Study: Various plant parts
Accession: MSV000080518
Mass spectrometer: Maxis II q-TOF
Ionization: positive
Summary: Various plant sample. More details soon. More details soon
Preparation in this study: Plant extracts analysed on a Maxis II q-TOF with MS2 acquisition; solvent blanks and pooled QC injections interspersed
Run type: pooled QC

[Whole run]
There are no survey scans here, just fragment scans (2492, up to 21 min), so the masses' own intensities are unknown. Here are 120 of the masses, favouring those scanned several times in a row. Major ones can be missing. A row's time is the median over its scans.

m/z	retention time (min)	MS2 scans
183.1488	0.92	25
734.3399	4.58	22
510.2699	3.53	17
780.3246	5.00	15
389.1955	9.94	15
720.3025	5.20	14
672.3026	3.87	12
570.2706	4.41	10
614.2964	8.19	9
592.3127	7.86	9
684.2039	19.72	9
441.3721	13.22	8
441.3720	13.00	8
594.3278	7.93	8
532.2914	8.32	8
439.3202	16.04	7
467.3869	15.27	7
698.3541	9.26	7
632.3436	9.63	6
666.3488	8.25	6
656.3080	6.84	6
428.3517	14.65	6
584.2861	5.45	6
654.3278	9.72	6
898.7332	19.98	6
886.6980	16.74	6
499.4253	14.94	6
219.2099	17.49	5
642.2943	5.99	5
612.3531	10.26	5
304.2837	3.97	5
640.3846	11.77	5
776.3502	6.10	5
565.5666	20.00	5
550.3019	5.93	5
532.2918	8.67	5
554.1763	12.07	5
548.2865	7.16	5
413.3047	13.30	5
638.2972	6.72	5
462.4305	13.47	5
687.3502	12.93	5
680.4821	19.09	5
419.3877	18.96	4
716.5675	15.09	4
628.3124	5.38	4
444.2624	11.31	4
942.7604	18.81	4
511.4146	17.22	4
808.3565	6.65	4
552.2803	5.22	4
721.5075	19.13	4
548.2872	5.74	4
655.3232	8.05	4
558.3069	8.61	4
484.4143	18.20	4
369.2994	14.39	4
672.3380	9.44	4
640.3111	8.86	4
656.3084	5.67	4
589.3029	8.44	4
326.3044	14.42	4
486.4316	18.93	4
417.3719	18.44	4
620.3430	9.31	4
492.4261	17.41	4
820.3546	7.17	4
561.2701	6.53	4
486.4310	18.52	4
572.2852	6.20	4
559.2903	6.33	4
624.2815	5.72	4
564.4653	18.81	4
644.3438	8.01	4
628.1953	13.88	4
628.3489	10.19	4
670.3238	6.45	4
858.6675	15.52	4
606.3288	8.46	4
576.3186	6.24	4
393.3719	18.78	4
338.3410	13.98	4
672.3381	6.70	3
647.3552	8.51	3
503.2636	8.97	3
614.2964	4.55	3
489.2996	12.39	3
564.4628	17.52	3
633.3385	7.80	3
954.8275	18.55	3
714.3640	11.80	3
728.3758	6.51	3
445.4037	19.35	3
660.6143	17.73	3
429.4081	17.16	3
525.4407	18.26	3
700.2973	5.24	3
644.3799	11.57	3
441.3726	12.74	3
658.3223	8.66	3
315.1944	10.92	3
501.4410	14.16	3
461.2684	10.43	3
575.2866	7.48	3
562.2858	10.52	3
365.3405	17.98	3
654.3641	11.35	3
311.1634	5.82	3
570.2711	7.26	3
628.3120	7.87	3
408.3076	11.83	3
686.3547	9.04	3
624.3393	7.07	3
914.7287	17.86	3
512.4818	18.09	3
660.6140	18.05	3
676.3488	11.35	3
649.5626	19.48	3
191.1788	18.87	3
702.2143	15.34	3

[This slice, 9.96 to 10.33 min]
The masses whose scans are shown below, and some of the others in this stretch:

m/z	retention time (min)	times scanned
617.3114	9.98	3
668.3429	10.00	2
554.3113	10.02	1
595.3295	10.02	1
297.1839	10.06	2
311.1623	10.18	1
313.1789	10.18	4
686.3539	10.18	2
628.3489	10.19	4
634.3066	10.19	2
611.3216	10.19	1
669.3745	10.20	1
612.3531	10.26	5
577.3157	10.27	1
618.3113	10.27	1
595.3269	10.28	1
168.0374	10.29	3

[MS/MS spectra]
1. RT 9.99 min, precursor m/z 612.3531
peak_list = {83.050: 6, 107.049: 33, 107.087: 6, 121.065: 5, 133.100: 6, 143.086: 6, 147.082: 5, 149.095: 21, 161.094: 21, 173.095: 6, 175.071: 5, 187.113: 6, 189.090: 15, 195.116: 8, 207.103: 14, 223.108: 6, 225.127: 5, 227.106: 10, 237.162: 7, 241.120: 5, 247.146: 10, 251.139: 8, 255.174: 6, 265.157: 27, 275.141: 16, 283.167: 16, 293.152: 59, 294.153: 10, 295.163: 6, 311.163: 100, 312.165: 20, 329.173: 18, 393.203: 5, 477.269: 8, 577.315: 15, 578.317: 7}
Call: Likely formula C35H46O8 ([M+NH4]+, ion C35H50NO8+). (p = 0.98). Likely class: Prenol lipids.
Peak assignments: 83.050 C5H7O+; 107.049 C7H7O+; 107.087 C8H11+; 121.065 C8H9O+; 133.100 C10H13+; 143.086 C11H11+; 147.082 C10H11O+; 149.095 C10H13O+; 161.094 C11H13O+; 173.095 C12H13O+; 187.113 C13H15O+; 189.090 C12H13O2+; 195.116 C15H15+; 207.103 C12H15O3+; 225.127 C16H17O+; 227.106 C15H15O2+; 237.162 C18H21+; 241.120 C16H17O2+; 247.146 C19H19+; 255.174 C18H23O+; 265.157 C19H21O+; 275.141 C20H19O+; 283.167 C19H23O2+; 293.152 C20H21O2+; 311.163 C20H23O3+; 329.173 C20H25O4+; 393.203 C25H29O4+; 577.315 C35H45O7+

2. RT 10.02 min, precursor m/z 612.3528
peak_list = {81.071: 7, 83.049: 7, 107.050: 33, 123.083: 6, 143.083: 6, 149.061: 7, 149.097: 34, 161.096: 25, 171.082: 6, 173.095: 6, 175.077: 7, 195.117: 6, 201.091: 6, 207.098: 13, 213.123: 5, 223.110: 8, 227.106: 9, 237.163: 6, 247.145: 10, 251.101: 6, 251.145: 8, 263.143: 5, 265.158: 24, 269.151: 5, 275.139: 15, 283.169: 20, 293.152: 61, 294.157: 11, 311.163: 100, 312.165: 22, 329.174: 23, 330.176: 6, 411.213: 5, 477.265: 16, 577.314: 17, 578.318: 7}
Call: Likely formula C35H46O8 ([M+NH4]+, ion C35H50NO8+). (p = 0.98).
Peak assignments: 81.071 C6H9+; 83.049 C5H7O+; 107.050 C7H7O+; 143.083 C11H11+; 149.061 C9H9O2+; 149.097 C10H13O+; 161.096 C11H13O+; 171.082 C12H11O+; 173.095 C12H13O+; 175.077 C11H11O2+; 195.117 C15H15+; 201.091 C13H13O2+; 223.110 C16H15O+; 227.106 C15H15O2+; 237.163 C18H21+; 247.145 C19H19+; 251.145 C18H19O+; 263.143 C19H19O+; 265.158 C19H21O+; 269.151 C18H21O2+; 283.169 C19H23O2+; 293.152 C20H21O2+; 311.163 C20H23O3+; 329.174 C20H25O4+; 411.213 C25H31O5+; 477.265 C30H37O5+; 577.314 C35H45O7+

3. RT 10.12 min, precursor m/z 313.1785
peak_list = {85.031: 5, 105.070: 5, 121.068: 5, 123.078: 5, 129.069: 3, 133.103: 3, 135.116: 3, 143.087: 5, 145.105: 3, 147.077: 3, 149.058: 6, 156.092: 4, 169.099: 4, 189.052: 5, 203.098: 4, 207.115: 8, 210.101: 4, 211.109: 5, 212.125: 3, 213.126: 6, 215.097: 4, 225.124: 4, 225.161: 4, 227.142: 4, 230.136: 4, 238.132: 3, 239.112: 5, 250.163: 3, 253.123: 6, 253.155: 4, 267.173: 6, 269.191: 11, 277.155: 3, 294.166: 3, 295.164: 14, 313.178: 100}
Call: Ion formula probably C20H25O3+.

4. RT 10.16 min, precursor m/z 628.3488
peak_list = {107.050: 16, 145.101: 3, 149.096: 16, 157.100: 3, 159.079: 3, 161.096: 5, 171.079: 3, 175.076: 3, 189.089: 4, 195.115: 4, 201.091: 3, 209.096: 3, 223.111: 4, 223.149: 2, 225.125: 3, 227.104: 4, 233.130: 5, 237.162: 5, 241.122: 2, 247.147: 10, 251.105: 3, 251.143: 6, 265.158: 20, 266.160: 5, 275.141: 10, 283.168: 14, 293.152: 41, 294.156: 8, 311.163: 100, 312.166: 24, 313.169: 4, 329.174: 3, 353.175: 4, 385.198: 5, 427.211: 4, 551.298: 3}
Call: Likely formula C35H46O9 ([M+NH4]+, ion C35H50NO9+). (p = 1.00).
Peak assignments: 107.050 C7H7O+; 149.096 C10H13O+; 161.096 C11H13O+; 223.111 C16H15O+; 233.130 C18H17+; 237.162 C18H21+; 247.147 C19H19+; 251.143 C18H19O+; 265.158 C19H21O+; 275.141 C20H19O+; 283.168 C19H23O2+; 293.152 C20H21O2+; 311.163 C20H23O3+; 385.198 C23H29O5+; 427.211 C25H31O6+

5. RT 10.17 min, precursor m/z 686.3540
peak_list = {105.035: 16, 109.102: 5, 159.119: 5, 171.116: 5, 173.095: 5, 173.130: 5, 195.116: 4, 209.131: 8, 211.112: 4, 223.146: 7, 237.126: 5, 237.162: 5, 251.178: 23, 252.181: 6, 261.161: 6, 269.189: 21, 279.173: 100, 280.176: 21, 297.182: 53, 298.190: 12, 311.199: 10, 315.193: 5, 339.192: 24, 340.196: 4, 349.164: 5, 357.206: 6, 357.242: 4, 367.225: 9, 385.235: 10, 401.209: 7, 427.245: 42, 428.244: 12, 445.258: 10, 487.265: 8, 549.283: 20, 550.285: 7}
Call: Likely formula C37H48O11 ([M+NH4]+, ion C37H52NO11+). (p = 0.99).
Peak assignments: 105.035 C7H5O+; 109.102 C8H13+; 171.116 C13H15+; 173.095 C12H13O+; 209.131 C16H17+; 223.146 C17H19+; 237.126 C17H17O+; 237.162 C18H21+; 251.178 C19H23+; 261.161 C20H21+; 269.189 C19H25O+; 279.173 C20H23O+; 297.182 C20H25O2+; 311.199 C21H27O2+; 315.193 C20H27O3+; 339.192 C22H27O3+; 349.164 C19H25O6+; 357.206 C22H29O4+; 367.225 C24H31O3+; 385.235 C24H33O4+; 401.209 C27H29O3+; 427.245 C26H35O5+; 487.265 C28H39O7+; 549.283 C33H41O7+

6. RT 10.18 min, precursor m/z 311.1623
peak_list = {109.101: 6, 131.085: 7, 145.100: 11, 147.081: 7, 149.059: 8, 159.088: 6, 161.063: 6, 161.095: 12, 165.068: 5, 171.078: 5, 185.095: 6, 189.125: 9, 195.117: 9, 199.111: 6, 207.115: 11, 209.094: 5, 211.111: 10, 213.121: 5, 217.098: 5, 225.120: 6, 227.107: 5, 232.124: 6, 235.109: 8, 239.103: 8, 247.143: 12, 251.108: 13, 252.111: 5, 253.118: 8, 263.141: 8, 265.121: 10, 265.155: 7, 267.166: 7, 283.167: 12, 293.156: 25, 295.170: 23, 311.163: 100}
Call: Ion formula probably C20H23O3+. (p = 0.85).
Peak assignments: 109.101 C8H13+; 131.085 C10H11+; 145.100 C11H13+; 147.081 C10H11O+; 149.059 C9H9O2+; 161.095 C11H13O+; 165.068 C13H9+; 185.095 C13H13O+; 195.117 C15H15+; 199.111 C14H15O+; 207.115 C16H15+; 209.094 C15H13O+; 211.111 C15H15O+; 227.107 C15H15O2+; 235.109 C17H15O+; 251.108 C17H15O2+; 263.141 C19H19O+; 265.121 C18H17O2+; 283.167 C19H23O2+; 293.156 C20H21O2+; 311.163 precursor

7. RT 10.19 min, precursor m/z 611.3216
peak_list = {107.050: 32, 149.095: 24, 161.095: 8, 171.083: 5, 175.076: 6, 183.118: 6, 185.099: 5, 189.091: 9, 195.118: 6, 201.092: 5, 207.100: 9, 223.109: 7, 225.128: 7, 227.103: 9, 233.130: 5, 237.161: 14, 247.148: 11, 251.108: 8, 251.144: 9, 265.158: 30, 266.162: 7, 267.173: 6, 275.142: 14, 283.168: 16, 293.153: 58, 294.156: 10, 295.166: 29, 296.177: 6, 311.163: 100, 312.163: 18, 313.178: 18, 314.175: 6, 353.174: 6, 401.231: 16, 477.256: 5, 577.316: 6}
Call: Comes out with scan 4, and together they fit one molecule, C35H46O9, as [M+NH4]+ there and [M+H]+ here. The ion is then C35H47O9+.
Peak assignments: 107.050 C7H7O+; 149.095 C10H13O+; 161.095 C11H13O+; 175.076 C11H11O2+; 183.118 C14H15+; 189.091 C12H13O2+; 195.118 C15H15+; 201.092 C13H13O2+; 207.100 C12H15O3+; 223.109 C16H15O+; 225.128 C16H17O+; 233.130 C18H17+; 237.161 C18H21+; 247.148 C19H19+; 251.108 C17H15O2+; 251.144 C18H19O+; 265.158 C19H21O+; 267.173 C19H23O+; 275.142 C20H19O+; 283.168 C19H23O2+; 293.153 C20H21O2+; 295.166 C20H23O2+; 311.163 C20H23O3+; 313.178 C20H25O3+; 353.174 C22H25O4+; 401.231 C24H33O5+

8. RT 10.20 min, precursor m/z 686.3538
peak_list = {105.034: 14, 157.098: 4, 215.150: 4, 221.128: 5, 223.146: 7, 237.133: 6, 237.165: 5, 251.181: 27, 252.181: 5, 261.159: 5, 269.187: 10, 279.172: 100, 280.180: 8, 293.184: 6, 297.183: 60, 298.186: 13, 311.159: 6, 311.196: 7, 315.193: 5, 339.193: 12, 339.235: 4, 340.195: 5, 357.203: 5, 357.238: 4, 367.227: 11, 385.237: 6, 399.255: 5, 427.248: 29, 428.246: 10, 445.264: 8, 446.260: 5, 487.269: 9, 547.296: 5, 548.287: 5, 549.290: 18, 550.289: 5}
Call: Likely formula C37H48O11 ([M+NH4]+, ion C37H52NO11+). (p = 0.97).
Peak assignments: 105.034 C7H5O+; 223.146 C17H19+; 237.133 C10H21O6+; 237.165 C18H21+; 251.181 C19H23+; 269.187 C19H25O+; 279.172 C20H23O+; 297.183 C20H25O2+; 311.196 C21H27O2+; 315.193 C20H27O3+; 339.193 C22H27O3+; 357.203 C22H29O4+; 357.238 C23H33O3+; 367.227 C24H31O3+; 385.237 C24H33O4+; 445.264 C19H41O11+; 446.260 C18H40NO11+; 487.269 C28H39O7+; 548.287 C29H42NO9+; 550.289 C36H40NO4+

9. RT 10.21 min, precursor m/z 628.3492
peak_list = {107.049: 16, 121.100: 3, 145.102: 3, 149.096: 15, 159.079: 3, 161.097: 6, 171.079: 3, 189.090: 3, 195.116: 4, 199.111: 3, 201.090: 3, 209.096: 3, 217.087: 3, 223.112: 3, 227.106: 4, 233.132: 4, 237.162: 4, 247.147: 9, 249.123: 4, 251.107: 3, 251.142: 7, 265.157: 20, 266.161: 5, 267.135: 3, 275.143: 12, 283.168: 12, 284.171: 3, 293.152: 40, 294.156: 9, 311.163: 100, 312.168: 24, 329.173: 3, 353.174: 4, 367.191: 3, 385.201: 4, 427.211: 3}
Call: Likely formula C35H46O9 ([M+NH4]+, ion C35H50NO9+). (p = 1.00). Likely class: Prenol lipids.
Peak assignments: 107.049 C7H7O+; 149.096 C10H13O+; 161.097 C11H13O+; 195.116 C15H15+; 227.106 C15H15O2+; 233.132 C18H17+; 237.162 C18H21+; 247.147 C19H19+; 251.142 C18H19O+; 265.157 C19H21O+; 275.143 C20H19O+; 283.168 C19H23O2+; 293.152 C20H21O2+; 311.163 C20H23O3+; 385.201 C23H29O5+

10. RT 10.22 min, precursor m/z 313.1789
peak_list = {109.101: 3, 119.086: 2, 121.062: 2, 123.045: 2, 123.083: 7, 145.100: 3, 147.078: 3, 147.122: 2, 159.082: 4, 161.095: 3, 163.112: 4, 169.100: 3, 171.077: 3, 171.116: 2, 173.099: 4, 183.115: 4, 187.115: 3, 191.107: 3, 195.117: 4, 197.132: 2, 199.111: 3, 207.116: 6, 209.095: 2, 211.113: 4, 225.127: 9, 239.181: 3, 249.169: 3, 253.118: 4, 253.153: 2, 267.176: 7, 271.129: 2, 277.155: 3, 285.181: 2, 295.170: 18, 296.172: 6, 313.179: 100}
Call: Ion formula probably C20H25O3+. (p = 0.76).
Peak assignments: 109.101 C8H13+; 119.086 C9H11+; 123.045 C7H7O2+; 145.100 C11H13+; 147.078 C10H11O+; 161.095 C11H13O+; 163.112 C11H15O+; 169.100 C13H13+; 171.116 C13H15+; 183.115 C14H15+; 191.107 C12H15O2+; 195.117 C15H15+; 197.132 C15H17+; 199.111 C14H15O+; 207.116 C16H15+; 209.095 C15H13O+; 211.113 C15H15O+; 225.127 C16H17O+; 239.181 C18H23+; 267.176 C19H23O+; 271.129 C17H19O3+; 277.155 C20H21O+; 285.181 C19H25O2+; 295.170 C20H23O2+; 313.179 precursor

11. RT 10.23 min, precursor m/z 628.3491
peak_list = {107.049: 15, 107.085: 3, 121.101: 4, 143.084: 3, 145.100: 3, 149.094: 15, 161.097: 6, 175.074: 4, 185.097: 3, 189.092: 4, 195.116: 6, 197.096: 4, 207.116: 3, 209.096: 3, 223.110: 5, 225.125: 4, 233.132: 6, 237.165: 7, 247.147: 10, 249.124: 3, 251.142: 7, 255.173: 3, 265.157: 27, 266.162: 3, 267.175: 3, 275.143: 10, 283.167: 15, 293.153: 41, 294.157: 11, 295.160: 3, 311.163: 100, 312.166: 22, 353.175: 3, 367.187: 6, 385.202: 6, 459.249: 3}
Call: Likely formula C35H46O9 ([M+NH4]+, ion C35H50NO9+). (p = 0.99).
Peak assignments: 107.049 C7H7O+; 149.094 C10H13O+; 161.097 C11H13O+; 195.116 C15H15+; 223.110 C16H15O+; 233.132 C18H17+; 237.165 C18H21+; 247.147 C19H19+; 251.142 C18H19O+; 265.157 C19H21O+; 275.143 C20H19O+; 283.167 C19H23O2+; 293.153 C20H21O2+; 311.163 C20H23O3+; 367.187 C23H27O4+; 385.202 C23H29O5+

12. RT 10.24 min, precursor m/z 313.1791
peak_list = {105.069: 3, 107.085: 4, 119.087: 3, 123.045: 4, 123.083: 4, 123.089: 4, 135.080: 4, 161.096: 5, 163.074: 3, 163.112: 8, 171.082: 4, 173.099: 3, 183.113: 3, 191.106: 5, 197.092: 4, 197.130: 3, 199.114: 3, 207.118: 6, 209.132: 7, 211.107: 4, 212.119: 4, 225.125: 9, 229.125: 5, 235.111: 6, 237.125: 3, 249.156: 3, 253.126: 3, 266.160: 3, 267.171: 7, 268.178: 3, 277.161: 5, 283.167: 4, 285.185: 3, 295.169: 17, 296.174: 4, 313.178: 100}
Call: Ion formula probably C20H25O3+. (p = 0.76).
Peak assignments: 105.069 C8H9+; 107.085 C8H11+; 123.045 C7H7O2+; 135.080 C9H11O+; 161.096 C11H13O+; 163.074 C10H11O2+; 163.112 C11H15O+; 171.082 C12H11O+; 191.106 C12H15O2+; 197.130 C15H17+; 207.118 C16H15+; 209.132 C16H17+; 225.125 C16H17O+; 235.111 C17H15O+; 237.125 C17H17O+; 267.171 C19H23O+; 277.161 C20H21O+; 283.167 C19H23O2+; 285.185 C19H25O2+; 295.169 C20H23O2+; 313.178 precursor

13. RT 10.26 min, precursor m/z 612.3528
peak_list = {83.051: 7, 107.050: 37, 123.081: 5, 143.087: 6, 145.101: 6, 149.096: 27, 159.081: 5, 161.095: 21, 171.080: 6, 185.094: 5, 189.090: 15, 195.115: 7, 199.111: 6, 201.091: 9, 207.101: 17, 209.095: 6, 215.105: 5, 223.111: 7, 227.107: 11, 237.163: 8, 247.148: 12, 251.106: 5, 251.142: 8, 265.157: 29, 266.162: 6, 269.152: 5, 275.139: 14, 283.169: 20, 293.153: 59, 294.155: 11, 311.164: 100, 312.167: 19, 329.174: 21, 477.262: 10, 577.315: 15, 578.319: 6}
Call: Likely formula C35H46O8 ([M+NH4]+, ion C35H50NO8+). (p = 0.99).
Peak assignments: 83.051 C5H7O+; 107.050 C7H7O+; 123.081 C8H11O+; 143.087 C11H11+; 145.101 C11H13+; 149.096 C10H13O+; 159.081 C11H11O+; 161.095 C11H13O+; 171.080 C12H11O+; 185.094 C13H13O+; 189.090 C12H13O2+; 195.115 C15H15+; 199.111 C14H15O+; 201.091 C13H13O2+; 207.101 C12H15O3+; 209.095 C15H13O+; 215.105 C14H15O2+; 223.111 C16H15O+; 227.107 C15H15O2+; 237.163 C18H21+; 247.148 C19H19+; 251.106 C17H15O2+; 251.142 C18H19O+; 265.157 C19H21O+; 269.152 C18H21O2+; 283.169 C19H23O2+; 293.153 C20H21O2+; 311.164 C20H23O3+; 329.174 C20H25O4+; 477.262 C30H37O5+; 577.315 C35H45O7+

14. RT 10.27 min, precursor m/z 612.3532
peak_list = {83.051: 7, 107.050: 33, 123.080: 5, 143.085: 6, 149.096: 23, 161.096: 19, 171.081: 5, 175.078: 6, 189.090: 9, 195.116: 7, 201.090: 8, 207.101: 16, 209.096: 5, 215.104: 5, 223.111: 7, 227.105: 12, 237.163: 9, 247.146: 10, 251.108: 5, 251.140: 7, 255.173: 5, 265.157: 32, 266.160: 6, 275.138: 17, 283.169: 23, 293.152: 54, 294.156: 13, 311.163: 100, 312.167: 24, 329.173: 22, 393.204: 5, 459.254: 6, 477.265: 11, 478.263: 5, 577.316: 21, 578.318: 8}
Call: Likely formula C35H46O8 ([M+NH4]+, ion C35H50NO8+). (p = 0.99).
Peak assignments: 107.050 C7H7O+; 123.080 C8H11O+; 143.085 C11H11+; 149.096 C10H13O+; 161.096 C11H13O+; 171.081 C12H11O+; 189.090 C12H13O2+; 195.116 C15H15+; 201.090 C13H13O2+; 207.101 C12H15O3+; 209.096 C15H13O+; 215.104 C14H15O2+; 223.111 C16H15O+; 227.105 C15H15O2+; 237.163 C18H21+; 247.146 C19H19+; 251.108 C17H15O2+; 251.140 C18H19O+; 255.173 C18H23O+; 265.157 C19H21O+; 283.169 C19H23O2+; 293.152 C20H21O2+; 311.163 C20H23O3+; 329.173 C20H25O4+; 393.204 C25H29O4+; 477.265 C30H37O5+; 478.263 C29H36NO5+; 577.316 C35H45O7+

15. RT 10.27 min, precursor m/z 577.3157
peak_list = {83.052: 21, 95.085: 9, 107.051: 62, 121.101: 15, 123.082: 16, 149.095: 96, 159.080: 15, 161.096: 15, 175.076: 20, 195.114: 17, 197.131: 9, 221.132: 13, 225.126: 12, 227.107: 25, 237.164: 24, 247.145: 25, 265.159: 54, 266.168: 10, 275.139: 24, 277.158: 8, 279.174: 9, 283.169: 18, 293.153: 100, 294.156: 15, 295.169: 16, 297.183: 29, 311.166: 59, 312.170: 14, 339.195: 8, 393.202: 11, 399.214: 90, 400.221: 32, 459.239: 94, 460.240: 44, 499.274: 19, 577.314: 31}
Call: This mass peaks at the same time as that of scan 1, and together they fit one molecule, C35H46O8, as [M+NH4]+ there and [M+H-H2O]+ here. That would make the ion C35H45O7+.
Peak assignments: 95.085 C7H11+; 107.051 C7H7O+; 121.101 C9H13+; 149.095 C10H13O+; 159.080 C11H11O+; 161.096 C11H13O+; 175.076 C11H11O2+; 197.131 C15H17+; 221.132 C17H17+; 225.126 C16H17O+; 227.107 C15H15O2+; 237.164 C18H21+; 247.145 C19H19+; 265.159 C19H21O+; 275.139 C20H19O+; 277.158 C20H21O+; 279.174 C20H23O+; 283.169 C19H23O2+; 293.153 C20H21O2+; 295.169 C20H23O2+; 297.183 C20H25O2+; 311.166 C20H23O3+; 339.195 C22H27O3+; 393.202 C25H29O4+; 399.214 C24H31O5+; 459.239 C26H35O7+; 577.314 precursor

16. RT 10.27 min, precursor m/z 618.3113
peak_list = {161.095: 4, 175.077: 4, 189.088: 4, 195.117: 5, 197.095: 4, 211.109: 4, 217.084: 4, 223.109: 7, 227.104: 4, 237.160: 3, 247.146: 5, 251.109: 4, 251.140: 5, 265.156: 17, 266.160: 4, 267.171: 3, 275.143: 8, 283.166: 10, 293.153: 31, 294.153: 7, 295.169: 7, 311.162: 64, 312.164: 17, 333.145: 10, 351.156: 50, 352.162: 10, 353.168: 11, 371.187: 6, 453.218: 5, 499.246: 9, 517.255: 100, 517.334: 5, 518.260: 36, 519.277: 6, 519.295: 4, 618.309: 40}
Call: Tentative formulas, best first: C29H48NO13+ 0.20. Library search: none.

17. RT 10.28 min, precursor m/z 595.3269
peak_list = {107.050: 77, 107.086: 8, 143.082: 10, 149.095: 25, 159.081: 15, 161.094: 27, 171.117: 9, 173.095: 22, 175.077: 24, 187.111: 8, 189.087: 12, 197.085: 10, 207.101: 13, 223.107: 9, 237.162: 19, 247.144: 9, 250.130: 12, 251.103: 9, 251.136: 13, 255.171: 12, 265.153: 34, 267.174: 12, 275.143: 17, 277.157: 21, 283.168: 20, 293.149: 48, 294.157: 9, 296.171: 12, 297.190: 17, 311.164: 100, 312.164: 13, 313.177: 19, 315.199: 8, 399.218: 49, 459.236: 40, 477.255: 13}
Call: This mass peaks at the same time as that of scan 1, and together they fit one molecule, C35H46O8, as [M+NH4]+ there and [M+H]+ here. The ion is then C35H47O8+.
Ranked candidates for C35H46O8 [M+H]+: CC=C(C)C(=O)OCC1(C)C2CC(C)C34C=C(C)C(OC(=O)C=CC=CC=CCCC)C3(O)C(O)C(CO)=CC(C4=O)C21: 0.15; CC=C(C)C(=O)OC1C(C)=CC23C(=O)C(C=C(CO)C(O)C12O)C1C(CC3C)C1(C)COC(=O)C=CC=CC=CCCC: 0.07; not listed: 0.78
Peak assignments: 107.050 C7H7O+; 107.086 C8H11+; 149.095 C10H13O+; 159.081 C11H11O+; 161.094 C11H13O+; 171.117 C13H15+; 173.095 C12H13O+; 187.111 C13H15O+; 207.101 C12H15O3+; 237.162 C18H21+; 255.171 C18H23O+; 267.174 C19H23O+; 275.143 C20H19O+; 277.157 C20H21O+; 283.168 C19H23O2+; 297.190 C13H29O7+; 311.164 C20H23O3+; 313.177 C20H25O3+; 399.218 C24H31O5+; 459.236 C26H35O7+

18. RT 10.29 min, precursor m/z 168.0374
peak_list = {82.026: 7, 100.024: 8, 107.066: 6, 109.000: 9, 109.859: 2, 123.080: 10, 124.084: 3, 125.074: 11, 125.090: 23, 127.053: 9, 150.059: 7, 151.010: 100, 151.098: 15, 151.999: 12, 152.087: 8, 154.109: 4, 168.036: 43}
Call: Neutral losses: NH3 to 151.010. Tentative formulas, best first: C4H7N3NaO3+ 0.14. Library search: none.

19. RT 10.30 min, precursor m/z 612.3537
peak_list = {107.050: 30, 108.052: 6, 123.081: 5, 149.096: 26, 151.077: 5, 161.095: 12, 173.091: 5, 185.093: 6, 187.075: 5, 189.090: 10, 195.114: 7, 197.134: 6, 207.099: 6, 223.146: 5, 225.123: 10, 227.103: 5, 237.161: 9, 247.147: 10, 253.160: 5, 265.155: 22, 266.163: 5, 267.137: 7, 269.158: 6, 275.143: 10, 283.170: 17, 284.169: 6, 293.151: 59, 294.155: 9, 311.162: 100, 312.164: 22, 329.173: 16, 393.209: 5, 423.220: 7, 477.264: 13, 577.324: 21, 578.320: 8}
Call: Likely formula C35H46O8 ([M+NH4]+, ion C35H50NO8+). (p = 0.96).
Peak assignments: 107.050 C7H7O+; 123.081 C8H11O+; 149.096 C10H13O+; 151.077 C9H11O2+; 161.095 C11H13O+; 187.075 C12H11O2+; 189.090 C12H13O2+; 195.114 C15H15+; 197.134 C15H17+; 207.099 C12H15O3+; 223.146 C17H19+; 237.161 C18H21+; 247.147 C19H19+; 253.160 C18H21O+; 265.155 C19H21O+; 267.137 C18H19O2+; 269.158 C11H25O7+; 275.143 C20H19O+; 283.170 C19H23O2+; 284.169 C11H26NO7+; 293.151 C20H21O2+; 311.162 C20H23O3+; 329.173 C20H25O4+; 393.209 C25H29O4+; 423.220 C26H31O5+; 477.264 C30H37O5+

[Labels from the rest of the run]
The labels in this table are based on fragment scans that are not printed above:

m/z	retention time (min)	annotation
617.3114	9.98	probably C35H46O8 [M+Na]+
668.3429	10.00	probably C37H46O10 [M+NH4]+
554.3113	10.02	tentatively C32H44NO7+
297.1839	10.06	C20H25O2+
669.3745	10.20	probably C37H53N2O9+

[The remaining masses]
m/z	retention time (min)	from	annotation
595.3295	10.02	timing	probably [M+H]+ of the molecule that gives 617.3114 (C35H46O8)
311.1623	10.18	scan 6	tentatively C20H23O3+
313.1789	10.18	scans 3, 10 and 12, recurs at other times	tentatively C20H25O3+ (perhaps background, or a peak's tail)
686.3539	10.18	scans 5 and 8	probably C37H48O11 [M+NH4]+
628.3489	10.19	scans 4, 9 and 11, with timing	probably [M+NH4]+ of the molecule that gives 611.3216 (C35H46O9)
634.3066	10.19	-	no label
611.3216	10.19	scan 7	probably C35H46O9 [M+H]+
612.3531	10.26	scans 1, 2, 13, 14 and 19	probably C35H46O8 [M+NH4]+
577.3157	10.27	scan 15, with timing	probably [M+H-H2O]+ of the molecule that gives 612.3531 (C35H46O8)
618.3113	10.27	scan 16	no label
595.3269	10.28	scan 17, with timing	probably [M+H]+ of the molecule that gives 612.3531 (C35H46O8)
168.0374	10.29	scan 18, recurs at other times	no label (perhaps background, or a peak's tail)

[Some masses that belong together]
- At 9.98 min, 2 masses probably come from one molecule, C35H46O8: 617.3114 [M+Na]+ and 595.3295 [M+H]+.
- At 10.19 min, 2 masses probably come from one molecule, C35H46O9: 611.3216 [M+H]+ and 628.3489 [M+NH4]+.
- At 10.26 min, 3 masses probably come from one molecule, C35H46O8: 612.3531 [M+NH4]+, 595.3269 [M+H]+ and 577.3157 [M+H-H2O]+.